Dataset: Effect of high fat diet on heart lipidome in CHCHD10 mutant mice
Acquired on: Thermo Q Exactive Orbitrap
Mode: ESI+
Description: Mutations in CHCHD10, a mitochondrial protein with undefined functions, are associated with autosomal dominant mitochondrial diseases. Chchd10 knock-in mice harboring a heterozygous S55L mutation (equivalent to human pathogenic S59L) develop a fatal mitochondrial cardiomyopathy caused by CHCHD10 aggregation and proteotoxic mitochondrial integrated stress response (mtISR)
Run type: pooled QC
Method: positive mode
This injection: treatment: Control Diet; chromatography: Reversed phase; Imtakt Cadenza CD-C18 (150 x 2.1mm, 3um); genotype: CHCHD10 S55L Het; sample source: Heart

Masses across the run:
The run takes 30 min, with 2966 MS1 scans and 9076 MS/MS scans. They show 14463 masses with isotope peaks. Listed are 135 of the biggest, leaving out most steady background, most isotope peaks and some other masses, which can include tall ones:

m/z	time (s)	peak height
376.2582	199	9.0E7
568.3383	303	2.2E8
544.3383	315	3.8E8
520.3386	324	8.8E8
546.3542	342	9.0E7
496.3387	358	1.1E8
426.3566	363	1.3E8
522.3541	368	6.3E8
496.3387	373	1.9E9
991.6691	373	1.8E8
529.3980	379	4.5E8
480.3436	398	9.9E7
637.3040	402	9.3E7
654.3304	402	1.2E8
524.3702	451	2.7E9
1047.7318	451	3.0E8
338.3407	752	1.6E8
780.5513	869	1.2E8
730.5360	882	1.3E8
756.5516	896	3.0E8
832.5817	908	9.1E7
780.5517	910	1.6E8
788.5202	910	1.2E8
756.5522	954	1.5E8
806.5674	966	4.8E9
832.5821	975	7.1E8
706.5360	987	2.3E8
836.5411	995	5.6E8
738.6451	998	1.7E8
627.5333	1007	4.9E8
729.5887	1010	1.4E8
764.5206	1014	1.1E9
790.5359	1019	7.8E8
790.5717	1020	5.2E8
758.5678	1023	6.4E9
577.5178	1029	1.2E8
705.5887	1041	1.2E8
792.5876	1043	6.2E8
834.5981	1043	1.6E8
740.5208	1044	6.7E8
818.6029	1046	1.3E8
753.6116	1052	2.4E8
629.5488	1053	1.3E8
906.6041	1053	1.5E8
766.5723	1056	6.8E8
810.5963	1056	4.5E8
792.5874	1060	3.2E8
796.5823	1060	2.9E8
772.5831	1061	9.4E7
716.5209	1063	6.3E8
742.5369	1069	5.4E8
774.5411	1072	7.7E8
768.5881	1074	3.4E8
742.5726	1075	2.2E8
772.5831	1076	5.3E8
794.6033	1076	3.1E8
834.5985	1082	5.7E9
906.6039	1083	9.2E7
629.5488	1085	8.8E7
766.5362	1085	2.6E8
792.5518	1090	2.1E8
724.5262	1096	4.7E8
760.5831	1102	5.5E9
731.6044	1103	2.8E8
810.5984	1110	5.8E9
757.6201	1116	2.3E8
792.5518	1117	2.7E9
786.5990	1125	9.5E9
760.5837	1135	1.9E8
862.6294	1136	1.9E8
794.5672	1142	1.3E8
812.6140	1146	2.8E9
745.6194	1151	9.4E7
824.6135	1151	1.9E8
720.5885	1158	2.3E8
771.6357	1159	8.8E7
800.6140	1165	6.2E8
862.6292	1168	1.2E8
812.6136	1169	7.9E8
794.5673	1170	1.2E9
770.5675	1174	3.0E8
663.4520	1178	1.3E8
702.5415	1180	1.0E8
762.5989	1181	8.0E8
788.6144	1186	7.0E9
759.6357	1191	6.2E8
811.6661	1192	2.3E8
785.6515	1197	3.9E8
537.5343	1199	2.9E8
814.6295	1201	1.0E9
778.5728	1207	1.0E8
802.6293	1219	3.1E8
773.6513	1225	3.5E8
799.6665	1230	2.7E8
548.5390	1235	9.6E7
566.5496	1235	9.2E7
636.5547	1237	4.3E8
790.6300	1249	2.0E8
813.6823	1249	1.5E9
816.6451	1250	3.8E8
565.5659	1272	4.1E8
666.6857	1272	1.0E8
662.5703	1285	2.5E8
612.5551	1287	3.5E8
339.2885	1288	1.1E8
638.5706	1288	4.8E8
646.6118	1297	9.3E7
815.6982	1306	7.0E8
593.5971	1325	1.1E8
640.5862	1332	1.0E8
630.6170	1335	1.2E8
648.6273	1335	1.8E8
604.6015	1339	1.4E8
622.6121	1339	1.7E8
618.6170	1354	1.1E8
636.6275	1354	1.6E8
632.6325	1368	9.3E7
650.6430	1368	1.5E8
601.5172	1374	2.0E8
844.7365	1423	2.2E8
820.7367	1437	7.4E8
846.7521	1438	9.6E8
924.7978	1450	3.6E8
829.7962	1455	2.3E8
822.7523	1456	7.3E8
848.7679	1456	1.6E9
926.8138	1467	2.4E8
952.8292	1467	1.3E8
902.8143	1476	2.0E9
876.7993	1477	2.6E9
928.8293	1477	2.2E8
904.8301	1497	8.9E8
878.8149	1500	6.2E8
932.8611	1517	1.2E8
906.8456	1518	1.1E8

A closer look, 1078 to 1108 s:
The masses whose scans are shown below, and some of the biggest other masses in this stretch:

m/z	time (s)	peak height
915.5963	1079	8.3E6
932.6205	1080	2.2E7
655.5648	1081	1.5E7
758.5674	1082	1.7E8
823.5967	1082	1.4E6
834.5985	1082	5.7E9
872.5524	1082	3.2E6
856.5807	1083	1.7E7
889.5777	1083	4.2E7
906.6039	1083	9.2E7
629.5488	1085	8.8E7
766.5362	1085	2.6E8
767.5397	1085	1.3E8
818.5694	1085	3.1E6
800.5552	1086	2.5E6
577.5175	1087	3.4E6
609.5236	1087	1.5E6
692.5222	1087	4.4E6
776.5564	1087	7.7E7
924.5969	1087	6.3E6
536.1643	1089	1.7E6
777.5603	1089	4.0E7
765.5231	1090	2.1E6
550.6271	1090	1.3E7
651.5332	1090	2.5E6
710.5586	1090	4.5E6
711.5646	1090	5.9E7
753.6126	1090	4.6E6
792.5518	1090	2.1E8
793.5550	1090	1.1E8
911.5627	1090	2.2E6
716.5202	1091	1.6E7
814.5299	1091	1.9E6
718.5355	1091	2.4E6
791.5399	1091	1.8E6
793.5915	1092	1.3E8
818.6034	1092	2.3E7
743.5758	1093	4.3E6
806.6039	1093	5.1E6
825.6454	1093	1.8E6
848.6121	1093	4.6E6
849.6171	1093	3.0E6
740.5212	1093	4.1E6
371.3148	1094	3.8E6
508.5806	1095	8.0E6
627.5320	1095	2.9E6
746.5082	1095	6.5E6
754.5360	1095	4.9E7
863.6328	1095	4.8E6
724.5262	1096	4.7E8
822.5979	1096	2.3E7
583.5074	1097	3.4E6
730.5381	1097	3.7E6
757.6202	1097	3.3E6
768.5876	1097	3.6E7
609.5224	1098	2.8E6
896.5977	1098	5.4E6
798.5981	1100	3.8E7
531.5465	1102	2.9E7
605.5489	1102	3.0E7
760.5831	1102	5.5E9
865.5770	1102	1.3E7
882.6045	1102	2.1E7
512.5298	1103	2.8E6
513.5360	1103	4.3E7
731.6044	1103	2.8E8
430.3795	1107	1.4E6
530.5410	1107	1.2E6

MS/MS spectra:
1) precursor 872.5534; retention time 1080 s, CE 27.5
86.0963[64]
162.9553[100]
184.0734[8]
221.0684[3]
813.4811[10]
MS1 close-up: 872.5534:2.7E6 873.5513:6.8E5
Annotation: Probably PC 40:6, C48H84NO8P, as [M+K]+. This ion alone may not settle the call.
Peaks: 86.0963 C5H12N+ | 162.9553 C2H5KO4P+ | 813.4811 C45H75KO8P+ (loss of C3H9N)

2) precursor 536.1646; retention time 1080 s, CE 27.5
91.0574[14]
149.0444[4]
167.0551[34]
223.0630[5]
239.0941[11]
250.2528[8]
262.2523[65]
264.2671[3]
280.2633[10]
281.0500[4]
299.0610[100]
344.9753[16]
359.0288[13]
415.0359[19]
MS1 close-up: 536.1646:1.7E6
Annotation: Likely siloxane background ion.

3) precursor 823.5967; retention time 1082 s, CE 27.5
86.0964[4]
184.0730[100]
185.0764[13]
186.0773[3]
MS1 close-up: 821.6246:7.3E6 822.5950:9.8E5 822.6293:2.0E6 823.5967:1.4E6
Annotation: Tentatively the lipid PC 38:6 (C46H80NO8P, [M+NH4]+). This scan alone may not settle the call.

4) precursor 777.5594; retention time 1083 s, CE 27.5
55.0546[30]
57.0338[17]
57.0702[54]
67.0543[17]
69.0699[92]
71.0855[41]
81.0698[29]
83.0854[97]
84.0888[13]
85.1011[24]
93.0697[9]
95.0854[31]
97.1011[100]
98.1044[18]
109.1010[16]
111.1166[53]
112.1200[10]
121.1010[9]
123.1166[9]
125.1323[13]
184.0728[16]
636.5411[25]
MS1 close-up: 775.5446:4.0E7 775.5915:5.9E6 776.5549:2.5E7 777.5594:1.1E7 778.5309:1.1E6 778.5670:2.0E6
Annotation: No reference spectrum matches. Formula: undetermined. Mass differences fit C2H8NO4P to 636.5411. Small ions: 125.1323 C9H17+, 123.1166 C9H15+, 121.1010 C9H13+, 111.1166 C8H15+, 109.1010 C8H13+, 97.1011 C7H13+, 95.0854 C7H11+, 93.0697 C7H9+, 85.1011 C6H13+, 83.0854 C6H11+, 81.0698 C6H9+, 71.0855 C5H11+, 69.0699 C5H9+, 67.0543 C5H7+, 57.0702 C4H9+, 57.0338 C3H5O+, 55.0546 C4H7+.

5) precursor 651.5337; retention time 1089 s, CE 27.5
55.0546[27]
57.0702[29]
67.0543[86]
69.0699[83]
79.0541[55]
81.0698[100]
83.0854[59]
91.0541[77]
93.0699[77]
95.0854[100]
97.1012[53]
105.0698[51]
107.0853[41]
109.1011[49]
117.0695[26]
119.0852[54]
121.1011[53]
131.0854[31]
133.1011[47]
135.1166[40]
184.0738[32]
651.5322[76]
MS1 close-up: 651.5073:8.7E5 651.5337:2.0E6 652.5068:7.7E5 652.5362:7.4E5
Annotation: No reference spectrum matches. Formula: undetermined. Small ions: 135.1166 C10H15+, 133.1011 C10H13+, 131.0854 C10H11+, 121.1011 C9H13+, 119.0852 C9H11+, 117.0695 C9H9+, 109.1011 C8H13+, 107.0853 C8H11+, 105.0698 C8H9+, 97.1012 C7H13+, 95.0854 C7H11+, 93.0699 C7H9+, 91.0541 C7H7+, 83.0854 C6H11+, 81.0698 C6H9+, 79.0541 C6H7+, 69.0699 C5H9+, 67.0543 C5H7+, 57.0702 C4H9+, 55.0546 C4H7+. Possible markers: 91.0541 (benzyl or tropylium).

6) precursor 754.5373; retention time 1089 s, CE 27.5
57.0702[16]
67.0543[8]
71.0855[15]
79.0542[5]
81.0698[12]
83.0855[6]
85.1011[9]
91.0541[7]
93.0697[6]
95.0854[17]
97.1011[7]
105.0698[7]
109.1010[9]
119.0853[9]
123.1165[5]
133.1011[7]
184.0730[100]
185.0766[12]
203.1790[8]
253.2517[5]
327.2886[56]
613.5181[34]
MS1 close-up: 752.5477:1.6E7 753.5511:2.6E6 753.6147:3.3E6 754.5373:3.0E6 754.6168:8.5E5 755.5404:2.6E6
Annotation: The ion is C42H77NO8P+.
Peaks: 57.0702 C4H9+ | 67.0543 C5H7+ | 71.0855 C5H11+ | 79.0542 C6H7+ | 81.0698 C6H9+ | 83.0855 C6H11+ | 85.1011 C6H13+ | 91.0541 C7H7+ | 93.0697 C7H9+ | 95.0854 C7H11+ | 97.1011 C7H13+ | 105.0698 C8H9+ | 109.1010 C8H13+ | 119.0853 C9H11+ | 123.1165 C9H15+ | 133.1011 C10H13+ | 203.1790 C15H23+ | 253.2517 C17H33O+ | 327.2886 C20H39O3+ | 613.5181 C40H69O4+

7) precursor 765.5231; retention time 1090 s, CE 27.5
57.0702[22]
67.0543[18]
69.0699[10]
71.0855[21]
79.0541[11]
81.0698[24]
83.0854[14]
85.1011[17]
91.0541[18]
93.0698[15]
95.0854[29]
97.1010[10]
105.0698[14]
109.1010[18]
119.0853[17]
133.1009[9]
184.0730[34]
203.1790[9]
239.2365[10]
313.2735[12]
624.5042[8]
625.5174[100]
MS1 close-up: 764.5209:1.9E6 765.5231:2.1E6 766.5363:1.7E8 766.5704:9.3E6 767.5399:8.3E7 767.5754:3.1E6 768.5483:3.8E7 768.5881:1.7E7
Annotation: Ion formula probably C43H75NO8P+. Class: Glycerophospholipids. What was isolated is the M+1 isotope of that ion.

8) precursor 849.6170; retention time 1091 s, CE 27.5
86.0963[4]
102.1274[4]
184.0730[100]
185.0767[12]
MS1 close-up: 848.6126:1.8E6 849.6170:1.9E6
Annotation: Ion formula probably C49H87NO8P+.

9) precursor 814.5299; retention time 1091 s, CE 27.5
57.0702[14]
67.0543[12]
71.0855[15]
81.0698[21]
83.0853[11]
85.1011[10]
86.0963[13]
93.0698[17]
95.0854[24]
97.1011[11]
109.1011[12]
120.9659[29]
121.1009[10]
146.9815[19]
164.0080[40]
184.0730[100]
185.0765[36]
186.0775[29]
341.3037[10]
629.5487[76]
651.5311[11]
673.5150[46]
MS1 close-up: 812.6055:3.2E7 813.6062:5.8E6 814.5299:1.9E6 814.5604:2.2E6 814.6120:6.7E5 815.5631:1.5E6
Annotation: Ion formula probably C45H78NNaO8P+. This ion alone may not settle the call. The spectrum may be mixed.
Peaks: 57.0702 C4H9+ | 67.0543 C5H7+ | 71.0855 C5H11+ | 81.0698 C6H9+ | 83.0853 C6H11+ | 85.1011 C6H13+ | 86.0963 C5H12N+ | 93.0698 C7H9+ | 95.0854 C7H11+ | 97.1011 C7H13+ | 109.1011 C8H13+ | 121.1009 C9H13+ | 146.9815 C2H5NaO4P+ | 164.0080 C2H8NNaO4P+ | 341.3037 C21H41O3+ | 673.5150 C43H70NaO4+

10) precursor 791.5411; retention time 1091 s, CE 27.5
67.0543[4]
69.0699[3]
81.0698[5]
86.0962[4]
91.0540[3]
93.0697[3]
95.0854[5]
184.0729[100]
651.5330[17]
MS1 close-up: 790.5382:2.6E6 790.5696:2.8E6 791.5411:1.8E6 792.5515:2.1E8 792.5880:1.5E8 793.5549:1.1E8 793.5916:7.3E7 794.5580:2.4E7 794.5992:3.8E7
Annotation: Ion formula probably C45H77NO8P+.

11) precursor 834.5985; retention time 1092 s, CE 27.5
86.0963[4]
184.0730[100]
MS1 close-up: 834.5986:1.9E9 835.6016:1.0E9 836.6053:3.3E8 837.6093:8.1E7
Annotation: Comes out with scan 1, and the two masses fit one molecule, C48H84NO8P, as [M+K]+ there and [M+H]+ here. Lipid PC 40:6 (C48H84NO8P, [M+H]+); chains and positions are not fixed.
Peaks: 86.0963 C5H12N+

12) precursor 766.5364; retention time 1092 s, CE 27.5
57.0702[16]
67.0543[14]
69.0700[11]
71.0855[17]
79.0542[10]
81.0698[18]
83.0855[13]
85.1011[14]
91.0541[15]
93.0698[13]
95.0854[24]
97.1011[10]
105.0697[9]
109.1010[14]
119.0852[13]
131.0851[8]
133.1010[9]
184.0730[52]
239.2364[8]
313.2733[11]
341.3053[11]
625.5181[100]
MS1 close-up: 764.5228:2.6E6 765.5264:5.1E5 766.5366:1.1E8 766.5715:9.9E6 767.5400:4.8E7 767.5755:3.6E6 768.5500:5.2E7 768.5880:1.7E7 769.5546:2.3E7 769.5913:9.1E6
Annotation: The ion is C43H77NO8P+. Class: Glycerophospholipids.
Peaks: 57.0702 C4H9+ | 67.0543 C5H7+ | 69.0700 C5H9+ | 71.0855 C5H11+ | 79.0542 C6H7+ | 81.0698 C6H9+ | 83.0855 C6H11+ | 85.1011 C6H13+ | 91.0541 C7H7+ | 93.0698 C7H9+ | 95.0854 C7H11+ | 97.1011 C7H13+ | 105.0697 C8H9+ | 109.1010 C8H13+ | 119.0852 C9H11+ | 131.0851 C10H11+ | 133.1010 C10H13+ | 239.2364 C16H31O+ | 313.2733 C19H37O3+ | 341.3053 C21H41O3+ | 625.5181 C41H69O4+

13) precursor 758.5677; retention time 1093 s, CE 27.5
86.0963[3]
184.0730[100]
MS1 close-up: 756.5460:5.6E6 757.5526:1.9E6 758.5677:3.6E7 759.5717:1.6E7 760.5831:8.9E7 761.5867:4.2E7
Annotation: Lipid PC 34:2 (C42H80NO8P, [M+H]+); chains and positions are not fixed.

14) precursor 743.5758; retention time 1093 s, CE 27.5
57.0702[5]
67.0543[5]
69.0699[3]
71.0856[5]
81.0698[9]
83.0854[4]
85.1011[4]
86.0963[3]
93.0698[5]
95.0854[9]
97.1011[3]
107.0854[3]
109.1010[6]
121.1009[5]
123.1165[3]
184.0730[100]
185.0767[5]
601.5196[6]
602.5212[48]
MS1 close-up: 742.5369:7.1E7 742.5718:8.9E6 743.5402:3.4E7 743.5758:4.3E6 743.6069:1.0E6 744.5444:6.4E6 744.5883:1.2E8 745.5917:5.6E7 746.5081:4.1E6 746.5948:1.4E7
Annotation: Probably PC O-34:3, C42H80NO7P, as [M+H]+. What was isolated is the M+1 isotope of that ion. The spectrum may be mixed.

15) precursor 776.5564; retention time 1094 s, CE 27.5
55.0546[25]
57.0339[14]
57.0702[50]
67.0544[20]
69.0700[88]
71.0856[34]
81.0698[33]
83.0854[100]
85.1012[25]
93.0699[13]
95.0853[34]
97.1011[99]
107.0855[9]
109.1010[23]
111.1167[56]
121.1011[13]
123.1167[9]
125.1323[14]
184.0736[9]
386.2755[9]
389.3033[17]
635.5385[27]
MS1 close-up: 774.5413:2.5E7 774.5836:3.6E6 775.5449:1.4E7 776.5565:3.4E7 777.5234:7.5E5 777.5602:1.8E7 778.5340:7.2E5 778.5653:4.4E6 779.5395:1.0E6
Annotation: Ion formula probably C45H79NO7P+. Class: Glycerophospholipids.
Peaks: 55.0546 C4H7+ | 57.0339 C3H5O+ | 57.0702 C4H9+ | 67.0544 C5H7+ | 69.0700 C5H9+ | 71.0856 C5H11+ | 81.0698 C6H9+ | 83.0854 C6H11+ | 85.1012 C6H13+ | 93.0699 C7H9+ | 95.0853 C7H11+ | 97.1011 C7H13+ | 107.0855 C8H11+ | 109.1010 C8H13+ | 111.1167 C8H15+ | 121.1011 C9H13+ | 123.1167 C9H15+ | 125.1323 C9H17+ | 389.3033 C25H41O3+ | 635.5385 C43H71O3+

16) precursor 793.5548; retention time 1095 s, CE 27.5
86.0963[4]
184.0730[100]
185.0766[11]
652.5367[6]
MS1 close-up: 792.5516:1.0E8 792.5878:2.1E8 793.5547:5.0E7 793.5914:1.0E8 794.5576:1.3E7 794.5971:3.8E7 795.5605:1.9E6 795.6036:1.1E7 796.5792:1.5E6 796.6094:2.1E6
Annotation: The ion is C45H79NO8P+. Class: Glycerophospholipids. What was isolated is the M+1 isotope of that ion. The spectrum may be mixed.

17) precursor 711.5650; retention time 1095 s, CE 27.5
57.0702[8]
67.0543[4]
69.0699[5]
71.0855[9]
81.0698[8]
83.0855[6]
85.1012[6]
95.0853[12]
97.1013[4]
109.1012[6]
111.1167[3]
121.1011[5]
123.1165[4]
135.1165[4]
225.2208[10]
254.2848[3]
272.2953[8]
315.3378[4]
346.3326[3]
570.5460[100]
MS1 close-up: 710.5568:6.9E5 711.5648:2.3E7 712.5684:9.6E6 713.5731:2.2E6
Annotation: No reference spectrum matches. Tentative formulas, best first: C44H75N2O5+ 0.30. Mass differences fit C2H8NO4P to 570.5460. Small ions: 121.1011 C9H13+, 109.1012 C8H13+, 95.0853 C7H11+, 85.1012 C6H13+, 83.0855 C6H11+, 81.0698 C6H9+, 71.0855 C5H11+, 69.0699 C5H9+, 57.0702 C4H9+.

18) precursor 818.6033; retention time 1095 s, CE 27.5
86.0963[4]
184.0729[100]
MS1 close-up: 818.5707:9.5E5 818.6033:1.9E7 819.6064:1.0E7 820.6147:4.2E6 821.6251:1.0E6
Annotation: Likely formula C48H84NO7P ([M+H]+, ion C48H85NO7P+). Class: Glycerophospholipids.
Peaks: 86.0963 C5H12N+

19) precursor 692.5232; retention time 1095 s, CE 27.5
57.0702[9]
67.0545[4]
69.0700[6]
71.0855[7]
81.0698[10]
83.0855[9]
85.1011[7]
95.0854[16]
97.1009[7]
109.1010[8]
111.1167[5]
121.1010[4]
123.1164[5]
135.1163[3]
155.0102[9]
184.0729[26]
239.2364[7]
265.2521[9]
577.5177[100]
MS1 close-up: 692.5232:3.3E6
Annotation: The ion is C37H75NO8P+.
Peaks: 57.0702 C4H9+ | 67.0545 C5H7+ | 69.0700 C5H9+ | 71.0855 C5H11+ | 81.0698 C6H9+ | 83.0855 C6H11+ | 85.1011 C6H13+ | 95.0854 C7H11+ | 97.1009 C7H13+ | 109.1010 C8H13+ | 111.1167 C8H15+ | 121.1010 C9H13+ | 123.1164 C9H15+ | 155.0102 C3H8O5P+ | 239.2364 C16H31O+ | 265.2521 C18H33O+

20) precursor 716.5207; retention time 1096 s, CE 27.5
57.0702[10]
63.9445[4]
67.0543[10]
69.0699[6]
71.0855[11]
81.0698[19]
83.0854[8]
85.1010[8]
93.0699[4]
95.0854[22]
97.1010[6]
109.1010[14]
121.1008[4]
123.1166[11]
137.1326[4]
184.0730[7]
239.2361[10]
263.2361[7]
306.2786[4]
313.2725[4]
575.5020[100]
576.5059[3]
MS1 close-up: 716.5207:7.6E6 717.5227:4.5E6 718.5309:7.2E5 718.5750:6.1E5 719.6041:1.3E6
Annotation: The ion is C39H75NO8P+. Class: Glycerophospholipids.
Peaks: 57.0702 C4H9+ | 67.0543 C5H7+ | 69.0699 C5H9+ | 71.0855 C5H11+ | 81.0698 C6H9+ | 83.0854 C6H11+ | 85.1010 C6H13+ | 95.0854 C7H11+ | 97.1010 C7H13+ | 109.1010 C8H13+ | 123.1166 C9H15+ | 137.1326 C10H17+ | 239.2361 C16H31O+ | 263.2361 C18H31O+ | 306.2786 C20H36NO+ | 575.5020 C37H67O4+

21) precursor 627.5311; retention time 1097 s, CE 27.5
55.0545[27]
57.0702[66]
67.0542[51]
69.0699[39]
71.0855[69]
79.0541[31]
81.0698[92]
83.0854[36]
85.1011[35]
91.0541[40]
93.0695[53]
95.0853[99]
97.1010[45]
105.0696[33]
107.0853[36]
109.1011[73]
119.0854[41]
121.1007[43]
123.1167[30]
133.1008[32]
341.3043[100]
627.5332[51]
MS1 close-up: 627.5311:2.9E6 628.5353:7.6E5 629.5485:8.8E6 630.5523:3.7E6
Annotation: The ion is C39H72NaO4+. This ion alone may not settle the call.
Peaks: 55.0545 C4H7+ | 57.0702 C4H9+ | 67.0542 C5H7+ | 69.0699 C5H9+ | 71.0855 C5H11+ | 79.0541 C6H7+ | 81.0698 C6H9+ | 83.0854 C6H11+ | 85.1011 C6H13+ | 91.0541 C7H7+ | 93.0695 C7H9+ | 95.0853 C7H11+ | 97.1010 C7H13+ | 105.0696 C8H9+ | 107.0853 C8H11+ | 109.1011 C8H13+ | 119.0854 C9H11+ | 121.1007 C9H13+ | 123.1167 C9H15+ | 133.1008 C10H13+ | 341.3043 C21H41O3+ | 627.5332 precursor

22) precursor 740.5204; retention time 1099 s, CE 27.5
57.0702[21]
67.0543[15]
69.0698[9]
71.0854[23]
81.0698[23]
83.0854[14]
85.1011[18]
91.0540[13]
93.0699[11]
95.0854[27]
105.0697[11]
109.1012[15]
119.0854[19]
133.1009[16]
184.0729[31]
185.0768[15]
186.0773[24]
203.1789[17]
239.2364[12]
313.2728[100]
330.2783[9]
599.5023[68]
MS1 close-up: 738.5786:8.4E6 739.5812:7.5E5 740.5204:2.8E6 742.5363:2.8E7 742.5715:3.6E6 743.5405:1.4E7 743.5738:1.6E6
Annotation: The ion is C41H75NO8P+. Class: Glycerophospholipids.
Peaks: 57.0702 C4H9+ | 67.0543 C5H7+ | 69.0698 C5H9+ | 71.0854 C5H11+ | 81.0698 C6H9+ | 83.0854 C6H11+ | 85.1011 C6H13+ | 91.0540 C7H7+ | 93.0699 C7H9+ | 95.0854 C7H11+ | 105.0697 C8H9+ | 109.1012 C8H13+ | 119.0854 C9H11+ | 133.1009 C10H13+ | 203.1789 C15H23+ | 239.2364 C16H31O+ | 313.2728 C19H37O3+ | 330.2783 C22H36NO+ | 599.5023 C39H67O4+

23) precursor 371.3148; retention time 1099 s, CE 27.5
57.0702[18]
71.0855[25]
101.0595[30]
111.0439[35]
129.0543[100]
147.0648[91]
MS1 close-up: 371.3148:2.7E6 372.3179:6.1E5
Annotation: Putatively Di(2-ethylhexyl) adipate (C22H42O4, [M+H]+): CCCCC(CC)COC(=O)CCCCC(=O)OCC(CC)CCCC. Compound class: Lipids and lipid-like molecules / Fatty Acyls.
Peaks: 57.0702 C4H9+ | 71.0855 C5H11+ | 101.0595 C5H9O2+ | 111.0439 C6H7O2+ | 129.0543 C6H9O3+ | 147.0648 C6H11O4+

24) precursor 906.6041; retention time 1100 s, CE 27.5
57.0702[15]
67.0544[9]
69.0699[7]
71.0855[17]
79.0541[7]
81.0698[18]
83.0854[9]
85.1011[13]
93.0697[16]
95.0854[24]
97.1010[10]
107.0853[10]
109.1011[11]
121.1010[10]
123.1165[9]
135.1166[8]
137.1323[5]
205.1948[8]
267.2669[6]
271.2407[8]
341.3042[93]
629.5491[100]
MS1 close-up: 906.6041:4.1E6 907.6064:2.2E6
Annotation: [M+NH4]+ of PI 38:3, C47H85O13P (rule-based lipid annotation).
Peaks: 57.0702 C4H9+ | 67.0544 C5H7+ | 69.0699 C5H9+ | 71.0855 C5H11+ | 79.0541 C6H7+ | 81.0698 C6H9+ | 83.0854 C6H11+ | 85.1011 C6H13+ | 93.0697 C7H9+ | 95.0854 C7H11+ | 97.1010 C7H13+ | 107.0853 C8H11+ | 109.1011 C8H13+ | 121.1010 C9H13+ | 123.1165 C9H15+ | 135.1166 C10H15+ | 137.1323 C10H17+ | 205.1948 C15H25+ | 267.2669 C18H35O+ | 271.2407 C20H31+ | 341.3042 C21H41O3+ | 629.5491 C41H73O4+

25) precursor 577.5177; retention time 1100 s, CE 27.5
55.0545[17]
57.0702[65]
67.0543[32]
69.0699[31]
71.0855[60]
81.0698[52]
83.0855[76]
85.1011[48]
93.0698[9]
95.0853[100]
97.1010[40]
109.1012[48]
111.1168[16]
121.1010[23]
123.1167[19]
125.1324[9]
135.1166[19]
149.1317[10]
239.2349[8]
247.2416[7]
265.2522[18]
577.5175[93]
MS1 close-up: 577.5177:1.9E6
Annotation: The ion is C37H69O4+. Class: Glycerolipids.
Peaks: 55.0545 C4H7+ | 57.0702 C4H9+ | 67.0543 C5H7+ | 69.0699 C5H9+ | 71.0855 C5H11+ | 81.0698 C6H9+ | 83.0855 C6H11+ | 85.1011 C6H13+ | 93.0698 C7H9+ | 95.0853 C7H11+ | 97.1010 C7H13+ | 109.1012 C8H13+ | 111.1168 C8H15+ | 121.1010 C9H13+ | 123.1167 C9H15+ | 125.1324 C9H17+ | 135.1166 C10H15+ | 149.1317 C11H17+ | 247.2416 C18H31+ | 265.2522 C18H33O+ | 577.5175 precursor

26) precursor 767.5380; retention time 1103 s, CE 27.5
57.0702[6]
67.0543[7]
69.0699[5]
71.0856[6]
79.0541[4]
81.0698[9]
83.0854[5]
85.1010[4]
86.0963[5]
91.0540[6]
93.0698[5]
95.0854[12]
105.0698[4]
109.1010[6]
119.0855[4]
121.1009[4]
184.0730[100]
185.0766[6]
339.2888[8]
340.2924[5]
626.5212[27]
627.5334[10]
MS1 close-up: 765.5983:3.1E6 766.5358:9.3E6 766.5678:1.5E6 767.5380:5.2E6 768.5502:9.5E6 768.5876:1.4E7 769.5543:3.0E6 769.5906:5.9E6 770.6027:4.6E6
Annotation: The ion is C43H77NO8P+. Class: Glycerophospholipids. What was isolated is the M+1 isotope of that ion.

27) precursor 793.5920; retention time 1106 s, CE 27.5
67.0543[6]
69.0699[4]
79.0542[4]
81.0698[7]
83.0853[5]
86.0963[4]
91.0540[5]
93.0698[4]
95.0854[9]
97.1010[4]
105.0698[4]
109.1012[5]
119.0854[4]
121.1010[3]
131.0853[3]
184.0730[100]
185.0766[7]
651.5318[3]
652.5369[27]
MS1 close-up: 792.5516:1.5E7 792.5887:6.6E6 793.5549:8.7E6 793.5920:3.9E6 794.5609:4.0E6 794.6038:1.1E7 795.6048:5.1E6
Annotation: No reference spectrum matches. Formula: undetermined. Small ions: 109.1012 C8H13+, 95.0854 C7H11+, 81.0698 C6H9+, 67.0543 C5H7+. The spectrum may be mixed.

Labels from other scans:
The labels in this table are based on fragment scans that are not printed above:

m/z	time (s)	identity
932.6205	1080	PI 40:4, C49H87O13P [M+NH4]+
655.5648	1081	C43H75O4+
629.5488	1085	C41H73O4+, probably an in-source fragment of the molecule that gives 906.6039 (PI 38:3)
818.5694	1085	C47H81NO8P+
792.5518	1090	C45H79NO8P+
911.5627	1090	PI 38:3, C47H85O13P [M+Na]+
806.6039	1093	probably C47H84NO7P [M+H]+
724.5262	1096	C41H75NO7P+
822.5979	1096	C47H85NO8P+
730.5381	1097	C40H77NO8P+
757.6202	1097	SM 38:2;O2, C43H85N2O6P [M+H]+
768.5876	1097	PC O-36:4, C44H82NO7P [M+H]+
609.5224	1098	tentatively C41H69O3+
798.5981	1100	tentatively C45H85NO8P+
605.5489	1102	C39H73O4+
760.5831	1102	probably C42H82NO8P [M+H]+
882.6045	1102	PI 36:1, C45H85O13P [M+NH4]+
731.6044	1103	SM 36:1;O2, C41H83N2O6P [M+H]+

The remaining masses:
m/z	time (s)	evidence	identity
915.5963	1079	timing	probably [M+H]+ of the molecule that gives 932.6205 (PI 40:4)
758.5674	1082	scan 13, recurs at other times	PC 34:2, C42H80NO8P [M+H]+ (perhaps background, or a peak's tail)
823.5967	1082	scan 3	tentatively PC 38:6, C46H80NO8P [M+NH4]+
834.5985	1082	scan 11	PC 40:6, C48H84NO8P [M+H]+
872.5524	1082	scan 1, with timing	probably [M+K]+ of the molecule that gives 834.5985 (PC 40:6)
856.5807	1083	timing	probably [M+Na]+ of the molecule that gives 834.5985 (PC 40:6)
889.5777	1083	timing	probably [M+H]+ of the molecule that gives 906.6039 (PI 38:3)
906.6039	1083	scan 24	PI 38:3, C47H85O13P [M+NH4]+
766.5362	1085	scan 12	C43H77NO8P+
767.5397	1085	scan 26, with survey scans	probably an isotope peak of 766.5362
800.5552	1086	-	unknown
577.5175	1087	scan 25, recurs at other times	C37H69O4+ (perhaps background, or a peak's tail)
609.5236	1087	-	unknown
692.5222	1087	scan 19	C37H75NO8P+
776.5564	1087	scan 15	tentatively C45H79NO7P+
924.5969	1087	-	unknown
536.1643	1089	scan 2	probably a siloxane background ion
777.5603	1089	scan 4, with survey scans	probably an isotope peak of 776.5564
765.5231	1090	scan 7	perhaps an isotope peak of C43H75NO8P+
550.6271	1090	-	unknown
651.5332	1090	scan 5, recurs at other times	unknown (perhaps background, or a peak's tail)
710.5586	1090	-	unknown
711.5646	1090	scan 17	unknown
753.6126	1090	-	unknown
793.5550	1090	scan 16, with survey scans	probably an isotope peak of 792.5518
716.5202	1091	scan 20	C39H75NO8P+
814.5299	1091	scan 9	tentatively C45H78NNaO8P+ (the spectrum may be mixed)
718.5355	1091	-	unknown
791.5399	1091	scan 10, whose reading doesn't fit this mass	unknown
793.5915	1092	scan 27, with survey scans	probably an isotope peak of 792.5880
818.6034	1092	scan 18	probably C48H84NO7P [M+H]+
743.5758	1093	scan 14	perhaps an isotope peak of C42H81NO7P+
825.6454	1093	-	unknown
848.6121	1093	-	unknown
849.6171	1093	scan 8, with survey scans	probably an isotope peak of 848.6121
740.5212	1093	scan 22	C41H75NO8P+
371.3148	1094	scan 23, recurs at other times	putatively Di(2-ethylhexyl) adipate, C22H42O4 [M+H]+, usually a lab contaminant (perhaps background, or a peak's tail)
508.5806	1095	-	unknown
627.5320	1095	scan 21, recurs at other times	probably C39H72NaO4+ (perhaps background, or a peak's tail)
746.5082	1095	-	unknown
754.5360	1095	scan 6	C42H77NO8P+
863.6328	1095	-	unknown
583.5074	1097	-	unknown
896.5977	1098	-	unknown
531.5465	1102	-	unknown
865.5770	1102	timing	probably [M+H]+ of the molecule that gives 882.6045 (PI 36:1)
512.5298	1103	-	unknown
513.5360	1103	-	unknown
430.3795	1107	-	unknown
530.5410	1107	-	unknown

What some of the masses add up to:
- At 1080 s, 2 masses probably come from one molecule, PI 40:4 (C49H87O13P): 932.6205 [M+NH4]+ and 915.5963 [M+H]+.
- At 1082 s, 3 masses probably come from one molecule, PC 40:6 (C48H84NO8P): 834.5985 [M+H]+, 856.5807 [M+Na]+ and 872.5524 [M+K]+.
- At 1083 s, 3 masses probably come from one molecule, PI 38:3 (C47H85O13P): 906.6039 [M+NH4]+, 889.5777 [M+H]+ and 629.5488 fragment.
- At 1102 s, 2 masses probably come from one molecule, PI 36:1 (C45H85O13P): 882.6045 [M+NH4]+ and 865.5770 [M+H]+.